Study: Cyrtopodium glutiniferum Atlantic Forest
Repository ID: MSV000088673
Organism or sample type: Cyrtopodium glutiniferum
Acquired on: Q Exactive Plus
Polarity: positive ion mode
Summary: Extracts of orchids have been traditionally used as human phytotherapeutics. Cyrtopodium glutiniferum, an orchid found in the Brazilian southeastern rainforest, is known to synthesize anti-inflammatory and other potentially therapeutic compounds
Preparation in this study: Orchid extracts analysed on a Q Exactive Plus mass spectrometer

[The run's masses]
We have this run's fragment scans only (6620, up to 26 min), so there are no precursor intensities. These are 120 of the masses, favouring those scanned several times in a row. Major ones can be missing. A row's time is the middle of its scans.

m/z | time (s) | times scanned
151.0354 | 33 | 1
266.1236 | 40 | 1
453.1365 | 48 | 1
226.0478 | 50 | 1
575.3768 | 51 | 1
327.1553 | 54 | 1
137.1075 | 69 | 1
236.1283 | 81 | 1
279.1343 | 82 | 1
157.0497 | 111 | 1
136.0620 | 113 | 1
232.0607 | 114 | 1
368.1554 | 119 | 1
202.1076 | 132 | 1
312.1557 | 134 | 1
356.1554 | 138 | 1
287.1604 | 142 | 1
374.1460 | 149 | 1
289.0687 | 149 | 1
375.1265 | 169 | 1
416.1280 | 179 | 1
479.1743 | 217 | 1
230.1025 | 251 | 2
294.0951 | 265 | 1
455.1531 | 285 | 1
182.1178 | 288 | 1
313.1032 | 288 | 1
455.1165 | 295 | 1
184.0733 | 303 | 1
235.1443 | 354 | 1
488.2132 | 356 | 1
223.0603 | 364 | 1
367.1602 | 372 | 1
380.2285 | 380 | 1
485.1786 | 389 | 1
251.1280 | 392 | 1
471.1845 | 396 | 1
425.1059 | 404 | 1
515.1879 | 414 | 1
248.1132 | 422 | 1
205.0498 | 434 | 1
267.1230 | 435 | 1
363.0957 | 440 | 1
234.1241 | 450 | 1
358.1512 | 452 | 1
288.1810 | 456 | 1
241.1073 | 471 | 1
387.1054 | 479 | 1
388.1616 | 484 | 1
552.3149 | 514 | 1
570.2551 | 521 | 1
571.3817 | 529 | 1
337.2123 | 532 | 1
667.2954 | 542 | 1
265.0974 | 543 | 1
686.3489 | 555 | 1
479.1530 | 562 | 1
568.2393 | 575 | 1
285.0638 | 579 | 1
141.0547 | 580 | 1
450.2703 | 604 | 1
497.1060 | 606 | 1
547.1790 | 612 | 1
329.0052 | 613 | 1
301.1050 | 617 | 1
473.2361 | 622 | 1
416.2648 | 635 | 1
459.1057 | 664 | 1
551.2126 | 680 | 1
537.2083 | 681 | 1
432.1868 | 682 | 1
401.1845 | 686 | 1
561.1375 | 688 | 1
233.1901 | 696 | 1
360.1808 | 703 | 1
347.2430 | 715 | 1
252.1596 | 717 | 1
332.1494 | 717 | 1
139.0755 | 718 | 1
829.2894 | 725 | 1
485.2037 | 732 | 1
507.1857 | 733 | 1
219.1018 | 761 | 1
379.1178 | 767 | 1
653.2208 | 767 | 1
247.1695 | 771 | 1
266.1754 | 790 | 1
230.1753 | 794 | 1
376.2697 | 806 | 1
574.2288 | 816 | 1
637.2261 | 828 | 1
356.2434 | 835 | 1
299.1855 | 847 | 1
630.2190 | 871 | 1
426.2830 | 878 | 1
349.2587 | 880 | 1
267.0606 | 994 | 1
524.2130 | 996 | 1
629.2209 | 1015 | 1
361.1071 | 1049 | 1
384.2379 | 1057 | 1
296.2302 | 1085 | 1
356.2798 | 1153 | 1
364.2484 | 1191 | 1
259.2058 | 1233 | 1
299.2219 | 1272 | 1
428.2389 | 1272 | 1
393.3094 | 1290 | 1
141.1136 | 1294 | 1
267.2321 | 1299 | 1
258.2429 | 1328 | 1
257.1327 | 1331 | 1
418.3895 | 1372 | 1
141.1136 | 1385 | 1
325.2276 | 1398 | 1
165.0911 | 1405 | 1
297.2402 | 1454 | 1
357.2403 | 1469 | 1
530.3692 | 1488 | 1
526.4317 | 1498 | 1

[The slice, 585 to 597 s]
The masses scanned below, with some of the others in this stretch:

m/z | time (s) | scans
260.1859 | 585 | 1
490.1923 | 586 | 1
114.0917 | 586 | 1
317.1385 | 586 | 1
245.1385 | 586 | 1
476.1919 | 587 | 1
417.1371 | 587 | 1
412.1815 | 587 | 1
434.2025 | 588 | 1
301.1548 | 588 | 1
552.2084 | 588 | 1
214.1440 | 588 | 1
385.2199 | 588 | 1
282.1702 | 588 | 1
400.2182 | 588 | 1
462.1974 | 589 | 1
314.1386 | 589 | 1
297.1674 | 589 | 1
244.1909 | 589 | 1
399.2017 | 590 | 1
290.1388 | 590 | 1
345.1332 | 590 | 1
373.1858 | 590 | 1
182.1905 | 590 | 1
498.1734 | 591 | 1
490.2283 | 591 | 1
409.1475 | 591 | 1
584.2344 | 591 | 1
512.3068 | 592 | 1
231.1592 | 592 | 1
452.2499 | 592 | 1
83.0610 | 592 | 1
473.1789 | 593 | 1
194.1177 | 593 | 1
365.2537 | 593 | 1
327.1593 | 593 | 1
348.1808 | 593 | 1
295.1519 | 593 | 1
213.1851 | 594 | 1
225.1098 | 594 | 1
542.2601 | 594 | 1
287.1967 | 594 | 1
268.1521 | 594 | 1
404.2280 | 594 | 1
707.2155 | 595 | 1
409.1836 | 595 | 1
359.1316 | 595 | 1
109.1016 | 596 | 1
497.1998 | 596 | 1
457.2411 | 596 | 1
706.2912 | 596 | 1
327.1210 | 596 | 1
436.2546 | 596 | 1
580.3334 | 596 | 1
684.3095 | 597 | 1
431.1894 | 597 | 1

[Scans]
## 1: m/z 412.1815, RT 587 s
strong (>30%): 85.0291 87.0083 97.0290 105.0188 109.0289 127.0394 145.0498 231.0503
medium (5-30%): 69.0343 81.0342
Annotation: C16H30NO11+; most likely C16H26O11 as [M+NH4]+. No structure assigned. Estimated probability 0.98.
Fragment ions:
  69.0343: C4H5O+
  81.0342: C5H5O+
  85.0291: C4H5O2+
  87.0083: C3H3O3+
  97.0290: C5H5O2+
  105.0188: C3H5O4+
  109.0289: C6H5O2+
  127.0394: C6H7O3+
  145.0498: C6H9O4+

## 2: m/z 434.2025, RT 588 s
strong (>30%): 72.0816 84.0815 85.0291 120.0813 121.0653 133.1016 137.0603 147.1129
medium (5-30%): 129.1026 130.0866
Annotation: The ion is C19H32NO10+. Estimated probability 0.99.
Fragment ions:
  85.0291: C4H5O2+
  121.0653: C8H9O+
  133.1016: C10H13+
  137.0603: C8H9O2+

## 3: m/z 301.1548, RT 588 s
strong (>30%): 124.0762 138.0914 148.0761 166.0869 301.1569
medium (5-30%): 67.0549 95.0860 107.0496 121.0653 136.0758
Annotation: C17H21N2O3+; most likely C17H20N2O3 as [M+H]+. No structure assigned. This scan alone may not settle the call. Estimated probability 0.77.
Fragment ions:
  67.0549: C5H7+
  95.0860: C7H11+
  107.0496: C7H7O+
  121.0653: C8H9O+
  124.0762: C7H10NO+
  136.0758: C8H10NO+
  138.0914: C8H12NO+
  148.0761: C9H10NO+
  166.0869: C9H12NO2+
  301.1569: C17H21N2O3+ precursor

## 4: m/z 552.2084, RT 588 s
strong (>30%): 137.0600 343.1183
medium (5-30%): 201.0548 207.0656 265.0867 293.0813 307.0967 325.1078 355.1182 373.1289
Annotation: Tentatively Aegineoside, COc1cc(C2Oc3c(OC)cc(C=CC(=O)O)cc3C2CO)ccc1OC1OC(CO)C(O)C(O)C1O or a related isomer (C26H30O12, [M+NH4]+). Estimated probability 0.51. Likely class: 2-arylbenzofuran flavonoids.
Fragment ions:
  137.0600: C8H9O2+
  201.0548: C12H9O3+
  207.0656: C11H11O4+
  265.0867: C17H13O3+
  293.0813: C18H13O4+
  325.1078: C19H17O5+
  343.1183: C19H19O6+
  355.1182: C20H19O6+
  373.1289: C20H21O7+

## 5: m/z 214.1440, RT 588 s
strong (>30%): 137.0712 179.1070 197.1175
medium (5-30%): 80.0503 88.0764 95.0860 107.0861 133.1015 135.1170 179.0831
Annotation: C11H20NO3+; most likely C11H16O3 as [M+NH4]+. No structure assigned. Estimated probability 1.00.
Structure candidates for C11H16O3 [M+NH4]+, most likely first:
  Loliolide, CC1(C)CC(O)CC2(C)OC(=O)C=C12, p=44%
  not listed, p=56%
Fragment ions:
  95.0860: C7H11+
  107.0861: C8H11+
  133.1015: C10H13+
  135.1170: C10H15+
  179.1070: C11H15O2+
  197.1175: C11H17O3+

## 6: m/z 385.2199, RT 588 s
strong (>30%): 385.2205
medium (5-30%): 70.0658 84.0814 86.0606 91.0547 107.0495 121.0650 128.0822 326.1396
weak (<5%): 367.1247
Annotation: Low-mass fragments fit 128.0822 C5H10N3O+, 121.0650 C8H9O+, 107.0495 C7H7O+, 91.0547 C7H7+, 86.0606 C4H8NO+, 84.0814 C5H10N+, 70.0658 C4H8N+. Often a marker: 91.0547 (benzyl or tropylium), 84.0814 (lysine or pipecolate immonium), 70.0658 (proline immonium); isomers are possible. Formula candidates: C16H29N6O5+ 0.22.

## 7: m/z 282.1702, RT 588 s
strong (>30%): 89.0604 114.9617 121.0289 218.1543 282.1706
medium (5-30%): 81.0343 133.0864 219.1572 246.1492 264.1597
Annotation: C15H24NO4+; most likely C15H23NO4 as [M+H]+. No structure assigned. Estimated probability 0.74.
Structure candidates for C15H23NO4 [M+H]+, most likely first:
  Cycloheximide, CC1CC(C)C(=O)C(C(O)CC2CC(=O)NC(=O)C2)C1, p=6%
  Myxofacycline C, CC(C)CCCCC(=O)c1cc(CCCC(=O)O)no1, p=4%
  not listed, p=90%
Fragment ions:
  81.0343: C5H5O+
  121.0289: C7H5O2+
  218.1543: C14H20NO+
  246.1492: C15H20NO2+
  264.1597: C15H22NO3+
  282.1706: C15H24NO4+ precursor

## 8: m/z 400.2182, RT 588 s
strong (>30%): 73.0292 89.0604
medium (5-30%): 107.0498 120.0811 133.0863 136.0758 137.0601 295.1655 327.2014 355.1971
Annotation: Losses from the precursor: CH3NO to 355.1971. Formula candidates: C16H34NO10+ 0.70. If C16H34NO10+: peaks explained: 355.1971 C15H31O9+, 137.0601 C8H9O2+, 133.0863 C6H13O3+, 107.0498 C7H7O+, 89.0604 C4H9O2+, 73.0292 C3H5O2+.

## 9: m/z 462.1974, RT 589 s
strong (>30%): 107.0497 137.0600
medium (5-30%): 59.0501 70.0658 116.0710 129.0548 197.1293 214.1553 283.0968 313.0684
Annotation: The ion is C20H32NO11+. Estimated probability 0.94.
Fragment ions:
  59.0501: C3H7O+
  107.0497: C7H7O+
  129.0548: C6H9O3+
  137.0600: C8H9O2+
  283.0968: C17H15O4+

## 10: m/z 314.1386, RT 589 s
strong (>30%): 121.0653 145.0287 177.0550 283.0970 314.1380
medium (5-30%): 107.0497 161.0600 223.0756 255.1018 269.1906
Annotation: Losses from the precursor: CH5N to 283.0970, C3H9NO2 to 223.0756. Formula candidates: C18H20NO4+ 0.81. If C18H20NO4+: fragments: 283.0970 C17H15O4+, 255.1018 C16H15O3+, 223.0756 C15H11O2+, 177.0550 C10H9O3+, 161.0600 C10H9O2+, 145.0287 C9H5O2+, 121.0653 C8H9O+, 107.0497 C7H7O+. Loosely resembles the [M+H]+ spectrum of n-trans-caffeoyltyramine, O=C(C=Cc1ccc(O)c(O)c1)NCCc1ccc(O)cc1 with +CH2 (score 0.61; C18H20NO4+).

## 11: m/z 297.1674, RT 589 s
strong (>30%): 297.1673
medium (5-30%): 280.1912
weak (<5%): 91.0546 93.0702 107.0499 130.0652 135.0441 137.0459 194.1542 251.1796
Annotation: The ion is C14H26NaO5+. This ion alone may not settle the call.

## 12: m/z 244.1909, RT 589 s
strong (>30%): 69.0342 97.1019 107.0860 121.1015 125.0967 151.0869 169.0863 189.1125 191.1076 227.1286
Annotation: Tentative composition C13H26NO3+. This ion alone may not settle the call. Estimated probability 0.86.
Fragment ions:
  69.0342: C4H5O+
  97.1019: C7H13+
  107.0860: C8H11+
  121.1015: C9H13+
  125.0967: C8H13O+

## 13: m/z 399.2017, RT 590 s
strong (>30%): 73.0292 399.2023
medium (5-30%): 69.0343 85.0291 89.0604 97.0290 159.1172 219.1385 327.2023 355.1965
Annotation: C20H31O8+; most likely C20H30O8 as [M+H]+. No structure assigned. Estimated probability 0.80.
Fragment ions:
  69.0343: C4H5O+
  73.0292: C3H5O2+
  85.0291: C4H5O2+
  89.0604: C4H9O2+
  97.0290: C5H5O2+
  159.1172: C12H15+
  219.1385: C14H19O2+
  399.2023: C20H31O8+ precursor

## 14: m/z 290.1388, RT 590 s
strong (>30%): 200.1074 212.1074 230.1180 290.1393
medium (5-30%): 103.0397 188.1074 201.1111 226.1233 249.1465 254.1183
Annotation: The ion is C16H20NO4+. Estimated probability 0.98.
Fragment ions:
  103.0397: C4H7O3+
  188.1074: C12H14NO+
  200.1074: C13H14NO+
  212.1074: C14H14NO+
  226.1233: C15H16NO+
  230.1180: C14H16NO2+
  254.1183: C16H16NO2+
  290.1393: C16H20NO4+ precursor

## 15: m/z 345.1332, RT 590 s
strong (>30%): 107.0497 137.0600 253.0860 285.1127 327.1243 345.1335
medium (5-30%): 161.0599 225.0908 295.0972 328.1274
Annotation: Losses from the precursor: H2O to 327.1243, C2H4O2 to 285.1127. Low-mass fragments fit 107.0497 C7H7O+.

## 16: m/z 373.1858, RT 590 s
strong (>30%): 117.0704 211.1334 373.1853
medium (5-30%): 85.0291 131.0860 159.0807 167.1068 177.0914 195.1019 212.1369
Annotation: C18H29O8+; most likely C18H28O8 as [M+H]+. No structure assigned. Estimated probability 0.80.
Fragment ions:
  85.0291: C4H5O2+
  117.0704: C9H9+
  131.0860: C10H11+
  159.0807: C11H11O+
  167.1068: C10H15O2+
  177.0914: C11H13O2+
  195.1019: C11H15O3+
  211.1334: C12H19O3+
  373.1853: C18H29O8+ precursor

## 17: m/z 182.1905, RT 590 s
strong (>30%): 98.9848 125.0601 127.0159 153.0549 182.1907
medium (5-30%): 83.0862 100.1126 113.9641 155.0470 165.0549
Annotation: The ion is C12H24N+. Some main peaks are unassigned, so the spectrum may be mixed.

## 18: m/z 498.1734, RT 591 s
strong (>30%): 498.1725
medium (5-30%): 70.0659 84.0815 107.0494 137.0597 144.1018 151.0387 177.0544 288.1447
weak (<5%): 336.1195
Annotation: Low-mass fragments fit 107.0494 C7H7O+, 84.0815 C5H10N+. Often a marker: 84.0815 (lysine or pipecolate immonium); isomers are possible.

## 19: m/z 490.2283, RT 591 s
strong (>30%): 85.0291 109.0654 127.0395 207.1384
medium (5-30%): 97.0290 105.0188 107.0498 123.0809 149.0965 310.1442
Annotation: C22H36NO11+; most likely C22H32O11 as [M+NH4]+. No structure assigned. Estimated probability 0.96.
Fragment ions:
  85.0291: C4H5O2+
  97.0290: C5H5O2+
  105.0188: C3H5O4+
  107.0498: C7H7O+
  109.0654: C7H9O+
  123.0809: C8H11O+
  127.0395: C6H7O3+
  149.0965: C10H13O+
  207.1384: C13H19O2+
  310.1442: C19H20NO3+

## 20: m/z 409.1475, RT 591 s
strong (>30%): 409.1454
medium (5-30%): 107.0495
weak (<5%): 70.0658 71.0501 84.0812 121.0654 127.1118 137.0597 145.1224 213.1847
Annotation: Low-mass fragments fit 127.1118 C8H15O+, 121.0654 C8H9O+, 107.0495 C7H7O+, 84.0812 C5H10N+, 70.0658 C4H8N+. Often a marker: 84.0812 (lysine or pipecolate immonium), 70.0658 (proline immonium); isomers are possible.

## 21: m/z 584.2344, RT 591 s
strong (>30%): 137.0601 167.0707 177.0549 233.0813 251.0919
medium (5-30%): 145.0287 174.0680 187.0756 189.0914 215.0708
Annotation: The ion is C27H38NO13+. Estimated probability 1.00.
Fragment ions:
  137.0601: C8H9O2+
  145.0287: C9H5O2+
  167.0707: C9H11O3+
  174.0680: C11H10O2+•
  177.0549: C10H9O3+
  187.0756: C12H11O2+
  189.0914: C12H13O2+
  215.0708: C13H11O3+
  233.0813: C13H13O4+
  251.0919: C13H15O5+

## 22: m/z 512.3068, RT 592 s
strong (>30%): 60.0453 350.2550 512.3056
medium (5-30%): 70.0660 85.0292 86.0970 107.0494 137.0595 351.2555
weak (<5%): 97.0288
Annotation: Tentative composition C23H46NO11+. Estimated probability 0.51.
Fragment ions:
  60.0453: C2H6NO+
  70.0660: C4H8N+
  85.0292: C4H5O2+
  86.0970: C5H12N+
  97.0288: C5H5O2+
  107.0494: C7H7O+
  137.0595: C8H9O2+
  350.2550: C17H36NO6+
  512.3056: C23H46NO11+ precursor

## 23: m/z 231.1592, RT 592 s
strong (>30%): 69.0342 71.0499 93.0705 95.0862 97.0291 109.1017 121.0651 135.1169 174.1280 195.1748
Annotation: C12H23O4+; most likely C12H22O4 as [M+H]+. No structure assigned. Estimated probability 0.92.
Fragment ions:
  69.0342: C4H5O+
  71.0499: C4H7O+
  93.0705: C7H9+
  95.0862: C7H11+
  97.0291: C5H5O2+
  109.1017: C8H13+
  121.0651: C8H9O+
  135.1169: C10H15+

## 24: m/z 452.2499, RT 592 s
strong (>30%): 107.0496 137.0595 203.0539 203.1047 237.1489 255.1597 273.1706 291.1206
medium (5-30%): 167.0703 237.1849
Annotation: C20H38NO10+; most likely C20H34O10 as [M+NH4]+. No structure assigned. Estimated probability 0.87.
Fragment ions:
  107.0496: C7H7O+
  137.0595: C8H9O2+
  167.0703: C9H11O3+
  237.1489: C14H21O3+
  255.1597: C14H23O4+
  273.1706: C14H25O5+

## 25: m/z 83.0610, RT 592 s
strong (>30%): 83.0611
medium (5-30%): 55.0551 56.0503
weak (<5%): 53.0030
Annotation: C4H7N2+; most likely C4H6N2 as [M+H]+. No structure assigned. Estimated probability 0.73.
Structure candidates for C4H6N2 [M+H]+, most likely first:
  Fomepizole, Cc1cn[nH]c1, p=12%
  4-methylimidazole, Cc1cnc[nH]1, p=6%
  1-Methylimidazole, Cn1ccnc1, p=5%
  2-Methylimidazole, Cc1ncc[nH]1, p=4%
  not listed, p=73%
Fragment ions:
  56.0503: C3H6N+
  83.0611: C4H7N2+ precursor

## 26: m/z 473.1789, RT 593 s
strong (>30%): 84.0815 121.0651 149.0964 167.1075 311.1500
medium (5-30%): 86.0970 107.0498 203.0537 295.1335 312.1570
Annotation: Comes out with scan 24, and the two masses fit one molecule, C20H34O10, as [M+NH4]+ there and [M+K]+ here. Going by this scan only: Low-mass fragments fit 167.1075 C10H15O2+, 149.0964 C10H13O+, 121.0651 C8H9O+, 107.0498 C7H7O+, 86.0970 C5H12N+, 84.0815 C5H10N+. Often a marker: 86.0970 (leucine or isoleucine immonium), 84.0815 (lysine or pipecolate immonium); isomers are possible.

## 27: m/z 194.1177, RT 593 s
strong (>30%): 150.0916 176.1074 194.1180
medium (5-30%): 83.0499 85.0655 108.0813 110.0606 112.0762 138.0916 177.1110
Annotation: The ion is C11H16NO2+. Estimated probability 0.99.
Fragment ions:
  83.0499: C5H7O+
  85.0655: C5H9O+
  108.0813: C7H10N+
  110.0606: C6H8NO+
  112.0762: C6H10NO+
  138.0916: C8H12NO+
  150.0916: C9H12NO+
  176.1074: C11H14NO+
  194.1180: C11H16NO2+ precursor

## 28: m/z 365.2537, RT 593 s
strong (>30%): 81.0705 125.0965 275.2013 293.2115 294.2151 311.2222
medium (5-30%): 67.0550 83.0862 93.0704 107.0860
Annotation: C18H37O7+; most likely C18H36O7 as [M+H]+. No structure assigned. Estimated probability 0.99. Likely class: Fatty Acyls.
Structure candidates for C18H36O7 [M+H]+, most likely first:
  9,10,12,13,18-pentahydroxyoctadecanoic acid, O=C(O)CCCCCCCC(O)C(O)CC(O)C(O)CCCCCO, p=10%
  not listed, p=90%
Fragment ions:
  67.0550: C5H7+
  81.0705: C6H9+
  83.0862: C6H11+
  93.0704: C7H9+
  107.0860: C8H11+
  125.0965: C8H13O+
  275.2013: C18H27O2+
  293.2115: C18H29O3+
  311.2222: C18H31O4+

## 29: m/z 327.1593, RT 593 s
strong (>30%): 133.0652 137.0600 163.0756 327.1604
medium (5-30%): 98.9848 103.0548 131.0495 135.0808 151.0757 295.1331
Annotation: The ion is C20H23O4+. Estimated probability 1.00.
Fragment ions:
  103.0548: C8H7+
  131.0495: C9H7O+
  133.0652: C9H9O+
  135.0808: C9H11O+
  137.0600: C8H9O2+
  151.0757: C9H11O2+
  163.0756: C10H11O2+
  295.1331: C19H19O3+
  327.1604: C20H23O4+ precursor

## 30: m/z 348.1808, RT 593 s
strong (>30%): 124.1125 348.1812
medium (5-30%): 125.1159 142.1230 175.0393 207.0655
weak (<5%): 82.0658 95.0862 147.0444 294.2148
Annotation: C19H26NO5+; most likely C19H25NO5 as [M+H]+. No structure assigned. Estimated probability 0.98. Likely class: Cinnamic acids and derivatives.
Structure candidates for C19H25NO5 [M+H]+, most likely first:
  COc1cc(C=CC(=O)OCC2CCN3CCCC23)cc(OC)c1O (in silico), p=16%
  not listed, p=84%
Fragment ions:
  82.0658: C5H8N+
  95.0862: C7H11+
  124.1125: C8H14N+
  142.1230: C8H16NO+
  147.0444: C9H7O2+
  175.0393: C10H7O3+
  207.0655: C11H11O4+
  348.1812: C19H26NO5+ precursor

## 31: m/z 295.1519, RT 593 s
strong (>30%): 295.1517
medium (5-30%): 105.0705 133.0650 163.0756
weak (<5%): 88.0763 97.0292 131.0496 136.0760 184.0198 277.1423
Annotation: Tentative composition C14H24NaO5+. This ion alone may not settle the call. Estimated probability 0.85.
Fragment ions:
  97.0292: C5H5O2+
  105.0705: C8H9+
  131.0496: C9H7O+
  133.0650: C9H9O+
  277.1423: C14H22NaO4+
  295.1517: C14H24NaO5+ precursor

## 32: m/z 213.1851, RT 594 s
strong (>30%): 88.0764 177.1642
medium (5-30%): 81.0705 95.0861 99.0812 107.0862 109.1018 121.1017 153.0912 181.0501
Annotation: The ion is C13H25O2+. This scan alone may not settle the call.

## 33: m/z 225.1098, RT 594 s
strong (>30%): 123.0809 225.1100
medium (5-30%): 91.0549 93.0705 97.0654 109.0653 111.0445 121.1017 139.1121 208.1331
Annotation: Tentative composition C10H18NaO4+. This spectrum alone may not be enough to confirm it. Estimated probability 0.67.
Fragment ions:
  91.0549: C7H7+
  93.0705: C7H9+
  97.0654: C6H9O+
  109.0653: C7H9O+
  111.0445: C6H7O2+
  121.1017: C9H13+
  123.0809: C8H11O+
  139.1121: C9H15O+
  225.1100: C10H18NaO4+ precursor

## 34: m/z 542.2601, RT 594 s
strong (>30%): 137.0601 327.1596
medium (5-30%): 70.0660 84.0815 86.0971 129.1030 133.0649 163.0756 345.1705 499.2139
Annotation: Tentatively Secoisolariciresinol monoglucoside, COc1cc(CC(CO)C(COC2OC(CO)C(O)C(O)C2O)Cc2ccc(O)c(OC)c2)ccc1O or a related isomer (C26H36O11, [M+NH4]+). Estimated probability 0.52. Likely class: Lignan glycosides.
Structure candidates for C26H36O11 [M+NH4]+, most likely first:
  Secoisolariciresinol monoglucoside, COc1cc(CC(CO)C(COC2OC(CO)C(O)C(O)C2O)Cc2ccc(O)c(OC)c2)ccc1O, p=41%
  COc1cc(CC(CO)C(CO)Cc2ccc(OC3OC(CO)C(O)C(O)C3O)c(OC)c2)ccc1O, p=7%
  not listed, p=52%
Fragment ions:
  133.0649: C9H9O+
  137.0601: C8H9O2+
  163.0756: C10H11O2+
  345.1705: C20H25O5+

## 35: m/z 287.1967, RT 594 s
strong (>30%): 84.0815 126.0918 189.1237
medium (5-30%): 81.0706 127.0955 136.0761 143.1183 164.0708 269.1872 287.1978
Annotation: The ion is C14H27N2O4+. Estimated probability 1.00. Likely class: Carboxylic acids and derivatives.
Fragment ions:
  81.0706: C6H9+
  84.0815: C5H10N+
  126.0918: C7H12NO+
  136.0761: C8H10NO+
  143.1183: C7H15N2O+
  189.1237: C8H17N2O3+
  269.1872: C14H25N2O3+
  287.1978: C14H27N2O4+ precursor

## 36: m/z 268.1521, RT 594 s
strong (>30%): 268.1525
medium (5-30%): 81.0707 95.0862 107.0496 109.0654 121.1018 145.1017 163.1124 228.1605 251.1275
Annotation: Tentative composition C12H23NNaO4+. This ion alone may not settle the call. Estimated probability 0.71.
Fragment ions:
  81.0707: C6H9+
  95.0862: C7H11+
  107.0496: C7H7O+
  109.0654: C7H9O+
  121.1018: C9H13+
  145.1017: C11H13+
  163.1124: C11H15O+
  228.1605: C12H22NO3+
  268.1525: C12H23NNaO4+ precursor

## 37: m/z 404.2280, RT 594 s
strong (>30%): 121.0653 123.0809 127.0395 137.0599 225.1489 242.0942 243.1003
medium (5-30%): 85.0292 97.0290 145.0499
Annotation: Low-mass fragments fit 145.0499 C6H9O4+, 127.0395 C6H7O3+, 123.0809 C8H11O+, 121.0653 C8H9O+, 97.0290 C5H5O2+, 85.0292 C4H5O2+.

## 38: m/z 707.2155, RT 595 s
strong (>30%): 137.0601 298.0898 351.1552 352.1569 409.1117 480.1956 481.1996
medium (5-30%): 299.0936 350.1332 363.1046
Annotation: C31H40NaO17+; most likely C31H40O17 as [M+Na]+. No structure assigned. This scan alone may not settle the call. Estimated probability 0.86.
Fragment ions:
  137.0601: C8H9O2+
  299.0936: C17H15O5+
  409.1117: C17H22NaO10+

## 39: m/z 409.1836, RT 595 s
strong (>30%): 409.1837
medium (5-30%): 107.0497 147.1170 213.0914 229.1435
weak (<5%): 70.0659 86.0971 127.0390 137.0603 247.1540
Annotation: Low-mass fragments fit 147.1170 C11H15+, 137.0603 C8H9O2+, 107.0497 C7H7O+, 86.0971 C5H12N+. Often a marker: 86.0971 (leucine or isoleucine immonium); isomers are possible.

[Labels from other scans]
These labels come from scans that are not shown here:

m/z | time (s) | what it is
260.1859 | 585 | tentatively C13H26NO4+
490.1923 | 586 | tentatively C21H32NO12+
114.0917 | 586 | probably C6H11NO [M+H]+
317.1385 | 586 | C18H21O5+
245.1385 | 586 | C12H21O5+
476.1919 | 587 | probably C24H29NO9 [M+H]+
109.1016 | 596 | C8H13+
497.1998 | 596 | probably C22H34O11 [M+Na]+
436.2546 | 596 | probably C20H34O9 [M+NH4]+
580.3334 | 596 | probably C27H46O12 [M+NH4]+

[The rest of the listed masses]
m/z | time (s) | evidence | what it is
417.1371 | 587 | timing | probably [M+Na]+ of the molecule that gives 412.1815 (C16H26O11)
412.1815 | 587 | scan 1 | probably C16H26O11 [M+NH4]+
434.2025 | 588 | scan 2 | C19H32NO10+
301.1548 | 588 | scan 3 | probably C17H20N2O3 [M+H]+
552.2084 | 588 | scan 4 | tentatively Aegineoside or an isomer, C26H30O12 [M+NH4]+
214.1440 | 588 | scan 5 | probably C11H16O3 [M+NH4]+
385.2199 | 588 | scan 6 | no label
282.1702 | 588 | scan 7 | probably C15H23NO4 [M+H]+
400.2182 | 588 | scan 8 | no label
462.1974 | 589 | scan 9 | C20H32NO11+
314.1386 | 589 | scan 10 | no label
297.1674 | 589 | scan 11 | probably C14H26NaO5+
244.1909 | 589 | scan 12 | tentatively C13H26NO3+
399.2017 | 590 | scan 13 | probably C20H30O8 [M+H]+
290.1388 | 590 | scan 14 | C16H20NO4+
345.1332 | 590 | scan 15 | no label
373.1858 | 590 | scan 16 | probably C18H28O8 [M+H]+
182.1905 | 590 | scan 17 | probably C12H24N+ (the spectrum may be mixed)
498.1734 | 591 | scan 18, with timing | probably [M+Na]+ of the molecule that gives 476.1919 (C24H29NO9)
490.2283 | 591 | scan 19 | probably C22H32O11 [M+NH4]+
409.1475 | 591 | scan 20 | no label
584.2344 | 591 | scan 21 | C27H38NO13+
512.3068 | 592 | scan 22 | tentatively C23H46NO11+
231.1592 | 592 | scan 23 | probably C12H22O4 [M+H]+
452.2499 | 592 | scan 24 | probably C20H34O10 [M+NH4]+
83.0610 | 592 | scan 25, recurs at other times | probably C4H6N2 [M+H]+ (perhaps background, or a peak's tail)
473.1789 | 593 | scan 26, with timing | probably [M+K]+ of the molecule that gives 452.2499 (C20H34O10)
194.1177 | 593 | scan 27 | C11H16NO2+
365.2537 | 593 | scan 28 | probably C18H36O7 [M+H]+
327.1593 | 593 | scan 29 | C20H23O4+
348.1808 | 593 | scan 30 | probably C19H25NO5 [M+H]+
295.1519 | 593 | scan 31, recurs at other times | tentatively C14H24NaO5+ (perhaps background, or a peak's tail)
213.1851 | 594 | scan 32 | probably C13H25O2+
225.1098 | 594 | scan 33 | tentatively C10H18NaO4+
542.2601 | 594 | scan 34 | tentatively Secoisolariciresinol monoglucoside or an isomer, C26H36O11 [M+NH4]+
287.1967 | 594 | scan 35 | C14H27N2O4+
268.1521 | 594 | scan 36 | tentatively C12H23NNaO4+
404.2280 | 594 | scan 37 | no label
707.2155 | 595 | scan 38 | probably C31H40O17 [M+Na]+
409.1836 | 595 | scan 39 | no label
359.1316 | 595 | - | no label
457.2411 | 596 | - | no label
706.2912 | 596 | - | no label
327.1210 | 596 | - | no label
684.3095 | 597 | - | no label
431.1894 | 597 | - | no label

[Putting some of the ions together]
- At 587 s, 2 masses probably come from one molecule, C24H29NO9: 476.1919 [M+H]+ and 498.1734 [M+Na]+.
- At 587 s, 2 masses probably come from one molecule, C16H26O11: 412.1815 [M+NH4]+ and 417.1371 [M+Na]+.
- At 592 s, 2 masses probably come from one molecule, C20H34O10: 452.2499 [M+NH4]+ and 473.1789 [M+K]+.